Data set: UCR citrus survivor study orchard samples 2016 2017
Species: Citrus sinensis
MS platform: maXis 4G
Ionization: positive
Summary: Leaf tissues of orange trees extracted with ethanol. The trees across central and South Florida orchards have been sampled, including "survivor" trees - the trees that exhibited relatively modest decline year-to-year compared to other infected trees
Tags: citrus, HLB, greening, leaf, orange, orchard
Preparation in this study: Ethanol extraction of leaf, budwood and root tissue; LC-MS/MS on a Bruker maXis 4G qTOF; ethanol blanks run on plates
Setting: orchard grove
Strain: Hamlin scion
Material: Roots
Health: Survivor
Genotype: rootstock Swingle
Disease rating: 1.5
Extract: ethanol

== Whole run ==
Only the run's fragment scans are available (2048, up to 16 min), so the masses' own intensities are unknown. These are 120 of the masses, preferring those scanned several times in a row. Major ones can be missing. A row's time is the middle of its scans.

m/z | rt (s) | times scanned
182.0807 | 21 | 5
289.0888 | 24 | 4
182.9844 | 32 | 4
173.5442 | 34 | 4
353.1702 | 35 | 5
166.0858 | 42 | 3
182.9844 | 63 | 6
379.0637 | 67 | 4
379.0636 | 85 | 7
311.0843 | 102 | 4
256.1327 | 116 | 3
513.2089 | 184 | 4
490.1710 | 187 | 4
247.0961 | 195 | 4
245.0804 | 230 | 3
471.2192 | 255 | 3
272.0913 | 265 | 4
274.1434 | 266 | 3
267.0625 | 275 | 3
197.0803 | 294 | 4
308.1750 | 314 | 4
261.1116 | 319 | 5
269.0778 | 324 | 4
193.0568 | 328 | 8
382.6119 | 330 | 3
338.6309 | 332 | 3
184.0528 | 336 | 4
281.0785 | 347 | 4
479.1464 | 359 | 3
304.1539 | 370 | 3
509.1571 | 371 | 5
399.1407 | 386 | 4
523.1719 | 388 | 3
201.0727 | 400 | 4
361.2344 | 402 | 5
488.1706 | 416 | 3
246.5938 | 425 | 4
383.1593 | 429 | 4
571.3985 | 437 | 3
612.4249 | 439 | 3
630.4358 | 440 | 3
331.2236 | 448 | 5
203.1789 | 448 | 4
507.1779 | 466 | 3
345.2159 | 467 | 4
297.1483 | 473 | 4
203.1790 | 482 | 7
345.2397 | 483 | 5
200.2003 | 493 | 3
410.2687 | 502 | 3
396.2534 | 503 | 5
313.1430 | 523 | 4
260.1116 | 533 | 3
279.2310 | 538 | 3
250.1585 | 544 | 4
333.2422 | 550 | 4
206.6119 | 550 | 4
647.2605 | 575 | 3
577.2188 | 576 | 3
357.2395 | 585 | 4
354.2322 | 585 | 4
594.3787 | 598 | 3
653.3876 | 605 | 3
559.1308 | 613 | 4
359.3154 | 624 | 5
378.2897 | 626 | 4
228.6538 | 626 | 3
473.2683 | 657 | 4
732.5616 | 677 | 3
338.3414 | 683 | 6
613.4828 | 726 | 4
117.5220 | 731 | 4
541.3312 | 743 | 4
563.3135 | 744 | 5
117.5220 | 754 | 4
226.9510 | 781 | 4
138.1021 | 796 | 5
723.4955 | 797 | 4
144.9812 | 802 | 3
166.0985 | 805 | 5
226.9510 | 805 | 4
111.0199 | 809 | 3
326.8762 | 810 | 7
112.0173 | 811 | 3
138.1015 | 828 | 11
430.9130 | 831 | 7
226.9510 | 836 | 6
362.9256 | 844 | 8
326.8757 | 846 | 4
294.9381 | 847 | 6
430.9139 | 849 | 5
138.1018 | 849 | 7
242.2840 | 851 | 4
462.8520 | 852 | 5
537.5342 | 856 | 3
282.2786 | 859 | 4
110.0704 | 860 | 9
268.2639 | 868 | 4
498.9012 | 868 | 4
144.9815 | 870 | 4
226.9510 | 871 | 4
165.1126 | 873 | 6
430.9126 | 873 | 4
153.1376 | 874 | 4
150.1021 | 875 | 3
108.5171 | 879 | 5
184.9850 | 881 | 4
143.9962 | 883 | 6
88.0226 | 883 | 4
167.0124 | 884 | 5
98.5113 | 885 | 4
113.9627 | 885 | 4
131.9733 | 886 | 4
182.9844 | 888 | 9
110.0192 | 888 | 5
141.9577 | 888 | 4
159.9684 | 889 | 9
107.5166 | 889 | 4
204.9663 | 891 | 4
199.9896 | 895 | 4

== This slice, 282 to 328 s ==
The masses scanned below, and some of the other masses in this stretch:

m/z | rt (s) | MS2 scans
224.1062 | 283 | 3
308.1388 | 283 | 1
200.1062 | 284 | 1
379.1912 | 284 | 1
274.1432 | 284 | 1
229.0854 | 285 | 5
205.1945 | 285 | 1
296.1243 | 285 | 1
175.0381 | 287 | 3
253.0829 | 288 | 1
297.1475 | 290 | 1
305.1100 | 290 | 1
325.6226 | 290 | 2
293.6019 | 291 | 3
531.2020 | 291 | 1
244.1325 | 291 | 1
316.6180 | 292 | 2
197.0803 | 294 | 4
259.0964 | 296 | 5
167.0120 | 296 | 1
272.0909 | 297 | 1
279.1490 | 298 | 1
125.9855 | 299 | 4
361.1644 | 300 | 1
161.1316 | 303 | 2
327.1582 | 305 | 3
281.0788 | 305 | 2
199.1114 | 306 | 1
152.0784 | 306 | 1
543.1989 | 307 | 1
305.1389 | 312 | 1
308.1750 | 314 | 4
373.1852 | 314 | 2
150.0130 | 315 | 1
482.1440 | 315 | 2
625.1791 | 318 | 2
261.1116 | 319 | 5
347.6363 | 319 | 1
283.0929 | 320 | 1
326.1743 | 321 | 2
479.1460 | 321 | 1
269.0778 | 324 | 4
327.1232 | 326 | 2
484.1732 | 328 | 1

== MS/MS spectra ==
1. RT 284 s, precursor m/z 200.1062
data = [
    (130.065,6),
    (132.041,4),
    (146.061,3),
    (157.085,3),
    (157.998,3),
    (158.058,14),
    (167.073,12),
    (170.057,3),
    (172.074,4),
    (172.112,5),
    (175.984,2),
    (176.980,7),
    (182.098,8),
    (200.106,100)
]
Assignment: Ion formula C13H14NO+; adduct and structure open. This scan alone may not settle the call.

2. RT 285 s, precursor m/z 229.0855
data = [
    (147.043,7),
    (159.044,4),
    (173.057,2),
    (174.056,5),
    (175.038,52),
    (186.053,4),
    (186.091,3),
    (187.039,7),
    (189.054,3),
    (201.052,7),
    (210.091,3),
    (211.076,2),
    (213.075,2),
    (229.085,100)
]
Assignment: C14H13O3+; most likely C14H12O3 as [M+H]+. No structure assigned. Estimated probability 0.83. Class: Coumarins and derivatives.
Candidates for C14H12O3 [M+H]+, with the chance of each: Seselin, CC1(C)C=Cc2c(ccc3ccc(=O)oc23)O1: 0.09; angenomalin, C=C(C)C1Cc2c(ccc3ccc(=O)oc23)O1: 0.07; other: 0.84
Peaks: 229.085 precursor; 211.076 C14H11O2+ (H2O lost); 189.054 C11H9O3+ (C3H4 lost); 187.039 C11H7O3+ (C3H6 lost); 175.038 C10H7O3+ (C4H6 lost); 159.044 C10H7O2+ (C4H6O lost); 147.043 C9H7O2+ (C5H6O lost)

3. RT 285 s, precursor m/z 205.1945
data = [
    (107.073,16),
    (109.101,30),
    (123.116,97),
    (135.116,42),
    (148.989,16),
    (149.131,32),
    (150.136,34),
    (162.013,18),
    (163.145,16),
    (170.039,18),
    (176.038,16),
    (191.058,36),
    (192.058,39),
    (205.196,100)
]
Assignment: Ion formula C15H25+; adduct and structure open.

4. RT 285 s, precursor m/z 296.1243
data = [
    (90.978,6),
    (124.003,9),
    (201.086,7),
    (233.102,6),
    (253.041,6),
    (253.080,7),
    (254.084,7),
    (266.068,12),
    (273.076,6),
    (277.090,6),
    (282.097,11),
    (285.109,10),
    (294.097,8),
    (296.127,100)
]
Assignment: Ion formula probably C16H19NNaO3+. This scan alone may not settle the call.

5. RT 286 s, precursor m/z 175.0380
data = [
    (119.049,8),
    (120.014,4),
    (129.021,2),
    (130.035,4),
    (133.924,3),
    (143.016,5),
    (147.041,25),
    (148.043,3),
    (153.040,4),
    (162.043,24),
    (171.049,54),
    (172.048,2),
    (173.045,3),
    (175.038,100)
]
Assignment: Ion formula C10H7O3+; adduct and structure open. This scan alone may not settle the call.

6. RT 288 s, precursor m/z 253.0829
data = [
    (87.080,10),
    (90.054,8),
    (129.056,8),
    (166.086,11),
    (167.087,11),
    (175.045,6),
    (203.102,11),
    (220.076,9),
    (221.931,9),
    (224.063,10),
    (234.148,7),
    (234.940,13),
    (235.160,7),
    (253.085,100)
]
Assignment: Ion formula probably C14H14NaO3+. This ion alone may not settle the call.

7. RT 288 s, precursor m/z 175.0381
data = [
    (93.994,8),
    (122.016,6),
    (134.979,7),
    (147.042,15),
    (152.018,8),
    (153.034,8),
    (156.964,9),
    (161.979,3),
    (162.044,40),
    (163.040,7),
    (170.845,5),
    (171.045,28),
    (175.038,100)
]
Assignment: Ion formula probably C10H7O3+. This scan alone may not settle the call.

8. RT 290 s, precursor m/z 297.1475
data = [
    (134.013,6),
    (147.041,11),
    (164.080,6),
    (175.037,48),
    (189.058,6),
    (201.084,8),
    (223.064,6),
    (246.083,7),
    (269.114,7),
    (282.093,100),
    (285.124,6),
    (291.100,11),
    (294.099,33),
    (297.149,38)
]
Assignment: Ion formula probably C19H21O3+. This scan alone may not settle the call. Much of the strong signal is not assigned to this ion.

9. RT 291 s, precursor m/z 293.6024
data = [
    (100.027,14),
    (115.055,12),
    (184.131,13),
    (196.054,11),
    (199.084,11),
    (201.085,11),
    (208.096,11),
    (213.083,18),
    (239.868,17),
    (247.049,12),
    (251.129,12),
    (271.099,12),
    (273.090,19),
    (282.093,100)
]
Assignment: No confident formula. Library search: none.

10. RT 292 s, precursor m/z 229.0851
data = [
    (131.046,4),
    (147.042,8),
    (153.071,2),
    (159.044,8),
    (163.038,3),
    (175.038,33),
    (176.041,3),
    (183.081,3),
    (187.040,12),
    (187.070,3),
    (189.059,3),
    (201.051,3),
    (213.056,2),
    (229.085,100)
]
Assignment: C14H13O3+; most likely C14H12O3 as [M+H]+. No structure assigned. This scan alone may not settle the call. Estimated probability 0.91.
Candidates for C14H12O3 [M+H]+, with the chance of each: Seselin, CC1(C)C=Cc2c(ccc3ccc(=O)oc23)O1: 0.17; Xanthyletin, CC1(C)C=Cc2cc3ccc(=O)oc3cc2O1: 0.10; other: 0.73
Peaks: 229.085 precursor; 213.056 C13H9O3+ (CH4 lost); 187.040 C11H7O3+ (C3H6 lost); 183.081 C13H11O+ (CH2O2 lost); 175.038 C10H7O3+ (C4H6 lost); 163.038 C9H7O3+ (C5H6 lost); 159.044 C10H7O2+ (C4H6O lost); 153.071 C12H9+ (C2H4O3 lost)

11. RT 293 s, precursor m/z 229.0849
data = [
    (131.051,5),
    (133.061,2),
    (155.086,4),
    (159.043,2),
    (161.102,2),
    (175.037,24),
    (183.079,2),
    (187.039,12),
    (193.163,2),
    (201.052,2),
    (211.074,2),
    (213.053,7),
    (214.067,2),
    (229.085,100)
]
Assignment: C14H13O3+; most likely C14H12O3 as [M+H]+. No structure assigned.

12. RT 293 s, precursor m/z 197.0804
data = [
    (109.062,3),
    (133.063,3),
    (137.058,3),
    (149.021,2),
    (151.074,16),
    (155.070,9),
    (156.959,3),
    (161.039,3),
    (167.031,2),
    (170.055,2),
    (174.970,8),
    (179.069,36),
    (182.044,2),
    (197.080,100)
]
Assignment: C10H13O4+; most likely C10H12O4 as [M+H]+. No structure assigned. This scan alone may not settle the call. Estimated probability 0.84.
Candidates for C10H12O4 [M+H]+, with the chance of each: Xanthoxylin, COc1cc(O)c(C(C)=O)c(OC)c1: 0.29; 6-[(E)-3-hydroxyprop-1-enyl]-4-methoxy-5-methylpyran-2-one, COc1cc(=O)oc(C=CCO)c1C: 0.05; other: 0.66
Peaks: 197.080 precursor; 179.069 C10H11O3+ (H2O lost); 155.070 C8H11O3+ (C2H2O lost); 151.074 C9H11O2+ (CH2O2 lost); 133.063 C9H9O+ (CH2O2 + H2O lost)

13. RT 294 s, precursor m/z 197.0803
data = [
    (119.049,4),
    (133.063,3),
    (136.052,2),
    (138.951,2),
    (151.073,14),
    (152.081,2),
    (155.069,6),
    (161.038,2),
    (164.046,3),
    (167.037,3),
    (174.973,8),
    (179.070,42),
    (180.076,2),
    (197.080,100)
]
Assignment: C10H13O4+; most likely C10H12O4 as [M+H]+. No structure assigned. This scan alone may not settle the call. Estimated probability 0.84.
Candidates for C10H12O4 [M+H]+, with the chance of each: Xanthoxylin, COc1cc(O)c(C(C)=O)c(OC)c1: 0.29; 6-[(E)-3-hydroxyprop-1-enyl]-4-methoxy-5-methylpyran-2-one, COc1cc(=O)oc(C=CCO)c1C: 0.05; other: 0.66
Peaks: 197.080 precursor; 179.070 C10H11O3+ (H2O lost); 155.069 C8H11O3+ (C2H2O lost); 119.049 C8H7O+ (C2H6O3 lost)

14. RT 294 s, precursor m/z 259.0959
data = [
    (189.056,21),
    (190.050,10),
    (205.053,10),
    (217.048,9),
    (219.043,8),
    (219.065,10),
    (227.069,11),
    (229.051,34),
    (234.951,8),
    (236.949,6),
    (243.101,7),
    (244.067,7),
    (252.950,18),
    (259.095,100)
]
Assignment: Ion formula C15H15O4+; adduct and structure open.

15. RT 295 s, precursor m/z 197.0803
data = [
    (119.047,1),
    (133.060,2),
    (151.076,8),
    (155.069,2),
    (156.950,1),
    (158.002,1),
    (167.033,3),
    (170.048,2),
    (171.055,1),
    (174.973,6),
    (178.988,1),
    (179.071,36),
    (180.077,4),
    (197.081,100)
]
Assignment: [M+H]+ of C10H12O4; best candidate, uncertain: Xanthoxylin, COc1cc(O)c(C(C)=O)c(OC)c1. Estimated probability 0.62. Class: Organooxygen compounds.
Candidates for C10H12O4 [M+H]+, with the chance of each: Xanthoxylin, COc1cc(O)c(C(C)=O)c(OC)c1: 0.62; Ebracteolata cpd B, COc1cc(O)c(C)c(O)c1C(C)=O: 0.05; COc1cc(O)c(C(C)=O)c(O)c1C: 0.05; 2',6'-Dimethoxy-4'-hydroxyacetophenone, COc1cc(O)cc(OC)c1C(C)=O: 0.03; other: 0.25
Peaks: 197.081 precursor; 179.071 C10H11O3+ (H2O lost); 167.033 C8H7O4+ (C2H6 lost); 155.069 C8H11O3+ (C2H2O lost); 151.076 C9H11O2+ (CH2O2 lost)

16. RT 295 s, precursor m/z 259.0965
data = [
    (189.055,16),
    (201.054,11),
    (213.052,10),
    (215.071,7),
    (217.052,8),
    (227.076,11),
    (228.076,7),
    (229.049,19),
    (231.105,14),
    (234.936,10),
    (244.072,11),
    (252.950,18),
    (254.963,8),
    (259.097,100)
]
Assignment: Ion formula C15H15O4+; adduct and structure open.

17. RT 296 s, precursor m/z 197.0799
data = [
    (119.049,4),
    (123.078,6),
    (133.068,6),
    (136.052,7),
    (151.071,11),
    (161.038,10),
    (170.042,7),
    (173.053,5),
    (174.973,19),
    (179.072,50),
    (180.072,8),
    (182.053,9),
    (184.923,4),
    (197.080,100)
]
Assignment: Ion formula C10H13O4+; adduct and structure open.

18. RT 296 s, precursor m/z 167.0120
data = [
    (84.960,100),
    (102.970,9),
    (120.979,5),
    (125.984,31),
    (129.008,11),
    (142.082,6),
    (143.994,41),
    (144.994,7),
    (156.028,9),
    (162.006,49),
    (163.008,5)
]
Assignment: Reads as inorganic or metal-containing ion. Estimated probability 0.80.

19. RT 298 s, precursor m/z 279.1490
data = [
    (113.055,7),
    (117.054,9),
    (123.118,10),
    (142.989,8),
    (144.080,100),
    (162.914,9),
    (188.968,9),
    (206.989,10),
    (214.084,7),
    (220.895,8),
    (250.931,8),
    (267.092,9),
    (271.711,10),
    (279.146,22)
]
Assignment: Ion formula probably C18H19N2O+. Estimated probability 0.60.
Candidates for C18H18N2O [M+H]+, with the chance of each: N-[2-(1H-indol-3-yl)ethyl]-2-phenylacetamide, O=C(Cc1ccccc1)NCCc1c[nH]c2ccccc12: 0.15; other: 0.85
Peaks: 279.146 precursor; 144.080 C10H10N+

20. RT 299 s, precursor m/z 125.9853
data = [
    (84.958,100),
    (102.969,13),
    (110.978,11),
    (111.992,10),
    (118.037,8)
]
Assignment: Probably not a sample metabolite as such: calcium adduct ion, CaC3H4NO2+. Estimated probability 0.85.

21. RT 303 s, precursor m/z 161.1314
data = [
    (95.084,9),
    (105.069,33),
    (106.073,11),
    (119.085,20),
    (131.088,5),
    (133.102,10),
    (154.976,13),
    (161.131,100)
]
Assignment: Ion formula C12H17+; adduct and structure open. Estimated probability 1.00.
Candidates for C12H18O [M+H-H2O]+, with the chance of each: 1-ethenyl-2-methyl-5-prop-1-en-2-ylcyclohex-2-en-1-ol, C=CC1(O)CC(C(=C)C)CC=C1C: 0.05; CC1(C)C2CC=C(C3(O)CC3)C1C2: 0.05; other: 0.90
Peaks: 161.131 precursor; 133.102 C10H13+ (C2H4 lost); 119.085 C9H11+ (C3H6 lost); 105.069 C8H9+ (C4H8 lost); 95.084 C7H11+ (C5H6 lost)

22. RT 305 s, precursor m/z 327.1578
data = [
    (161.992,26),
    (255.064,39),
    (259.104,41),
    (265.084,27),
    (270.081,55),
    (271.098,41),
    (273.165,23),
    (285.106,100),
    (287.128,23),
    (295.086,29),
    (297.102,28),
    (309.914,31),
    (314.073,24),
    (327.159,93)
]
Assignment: Ion formula probably C20H23O4+. This scan alone may not settle the call. Much of the strong signal is not assigned to this ion.

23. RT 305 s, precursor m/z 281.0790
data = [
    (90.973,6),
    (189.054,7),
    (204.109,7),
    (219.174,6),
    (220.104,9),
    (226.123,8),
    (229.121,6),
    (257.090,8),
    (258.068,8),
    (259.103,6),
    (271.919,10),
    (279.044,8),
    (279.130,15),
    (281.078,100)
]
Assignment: Ion formula C15H14NaO4+; adduct and structure open. This ion alone may not settle the call.

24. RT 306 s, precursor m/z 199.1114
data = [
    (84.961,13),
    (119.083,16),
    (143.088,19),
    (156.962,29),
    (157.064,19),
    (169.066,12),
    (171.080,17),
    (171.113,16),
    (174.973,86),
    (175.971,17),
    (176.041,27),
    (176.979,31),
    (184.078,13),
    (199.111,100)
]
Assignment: Ion formula probably C14H15O+. This scan alone may not settle the call. Much of the strong signal is not assigned to this ion.

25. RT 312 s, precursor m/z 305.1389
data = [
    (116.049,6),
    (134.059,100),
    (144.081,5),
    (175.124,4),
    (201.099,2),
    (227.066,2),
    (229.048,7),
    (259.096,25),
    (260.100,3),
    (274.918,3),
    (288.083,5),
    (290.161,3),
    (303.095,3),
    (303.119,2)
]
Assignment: Ion formula probably C17H21O5+. Much of the strong signal is not assigned to this ion.

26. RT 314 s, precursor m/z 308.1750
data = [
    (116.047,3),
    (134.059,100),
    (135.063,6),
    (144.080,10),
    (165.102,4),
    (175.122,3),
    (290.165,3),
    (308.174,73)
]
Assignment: [M+H]+ of C19H21N3O, probably Evodiamide, CNc1ccccc1C(=O)N(C)CCc1c[nH]c2ccccc12. Estimated probability 0.74.
Candidates for C19H21N3O [M+H]+, with the chance of each: Evodiamide, CNc1ccccc1C(=O)N(C)CCc1c[nH]c2ccccc12: 0.74; other: 0.26
Peaks: 308.174 precursor; 144.080 C10H10N+; 134.059 C8H8NO+

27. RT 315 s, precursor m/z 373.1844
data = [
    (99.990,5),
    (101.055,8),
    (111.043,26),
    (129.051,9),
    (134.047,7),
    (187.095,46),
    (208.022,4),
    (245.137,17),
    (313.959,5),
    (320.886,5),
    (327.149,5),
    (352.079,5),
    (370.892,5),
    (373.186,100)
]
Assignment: Ion formula C18H29O8+; adduct and structure open. This scan alone may not settle the call. Estimated probability 0.93.
Peaks: 373.186 precursor; 245.137 C12H21O5+; 187.095 C9H15O4+; 111.043 C6H7O2+

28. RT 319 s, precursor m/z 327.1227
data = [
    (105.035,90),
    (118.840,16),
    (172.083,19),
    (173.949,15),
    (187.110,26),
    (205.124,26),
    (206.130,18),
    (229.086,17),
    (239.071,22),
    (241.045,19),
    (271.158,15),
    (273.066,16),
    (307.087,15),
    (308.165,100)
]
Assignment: Ion formula probably C19H19O5+.

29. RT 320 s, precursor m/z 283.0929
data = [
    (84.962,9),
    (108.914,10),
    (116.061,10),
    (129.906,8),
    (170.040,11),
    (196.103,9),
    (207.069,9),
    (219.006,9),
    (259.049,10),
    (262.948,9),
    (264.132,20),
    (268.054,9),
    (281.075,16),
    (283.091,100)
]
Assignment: Ion formula C15H16NaO4+; adduct and structure open. This ion alone may not settle the call.

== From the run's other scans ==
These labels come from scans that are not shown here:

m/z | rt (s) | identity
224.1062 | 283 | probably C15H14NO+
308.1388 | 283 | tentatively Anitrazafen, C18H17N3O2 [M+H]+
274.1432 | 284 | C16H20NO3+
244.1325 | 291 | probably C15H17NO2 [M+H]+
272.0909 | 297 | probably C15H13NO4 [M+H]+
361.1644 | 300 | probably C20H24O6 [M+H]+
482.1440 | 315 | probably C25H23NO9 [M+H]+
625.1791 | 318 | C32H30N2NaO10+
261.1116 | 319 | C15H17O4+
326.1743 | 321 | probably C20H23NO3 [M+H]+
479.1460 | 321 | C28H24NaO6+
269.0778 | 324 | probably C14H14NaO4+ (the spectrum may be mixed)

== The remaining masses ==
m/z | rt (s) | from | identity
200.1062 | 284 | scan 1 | probably C13H14NO+
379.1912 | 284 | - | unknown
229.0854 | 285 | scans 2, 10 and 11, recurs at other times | probably C14H12O3 [M+H]+ (perhaps background, or a peak's tail)
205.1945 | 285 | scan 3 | probably C15H25+
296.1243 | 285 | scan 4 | tentatively C16H19NNaO3+
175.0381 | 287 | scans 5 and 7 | probably C10H7O3+
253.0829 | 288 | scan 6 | tentatively C14H14NaO3+
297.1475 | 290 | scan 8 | tentatively C19H21O3+ (the spectrum may be mixed)
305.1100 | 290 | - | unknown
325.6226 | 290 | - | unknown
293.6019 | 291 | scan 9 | unknown
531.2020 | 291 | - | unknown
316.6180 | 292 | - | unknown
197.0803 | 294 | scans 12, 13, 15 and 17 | tentatively Xanthoxylin, C10H12O4 [M+H]+
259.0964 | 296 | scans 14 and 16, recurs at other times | probably C15H15O4+ (perhaps background, or a peak's tail)
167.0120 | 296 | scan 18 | probably an inorganic or metal-containing ion
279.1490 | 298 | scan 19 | tentatively C18H19N2O+
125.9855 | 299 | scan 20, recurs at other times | probably a calcium adduct ion (perhaps background, or a peak's tail)
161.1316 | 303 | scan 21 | C12H17+
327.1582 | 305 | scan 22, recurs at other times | tentatively C20H23O4+ (the spectrum may be mixed) (perhaps background, or a peak's tail)
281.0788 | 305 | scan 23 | probably C15H14NaO4+
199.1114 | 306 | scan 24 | tentatively C14H15O+ (the spectrum may be mixed)
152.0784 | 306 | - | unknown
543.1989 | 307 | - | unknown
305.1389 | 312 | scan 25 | tentatively C17H21O5+ (the spectrum may be mixed)
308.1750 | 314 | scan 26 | likely Evodiamide, C19H21N3O [M+H]+
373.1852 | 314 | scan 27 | probably C18H29O8+
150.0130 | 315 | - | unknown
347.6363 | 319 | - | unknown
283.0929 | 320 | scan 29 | probably C15H16NaO4+
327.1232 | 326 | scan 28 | tentatively C19H19O5+
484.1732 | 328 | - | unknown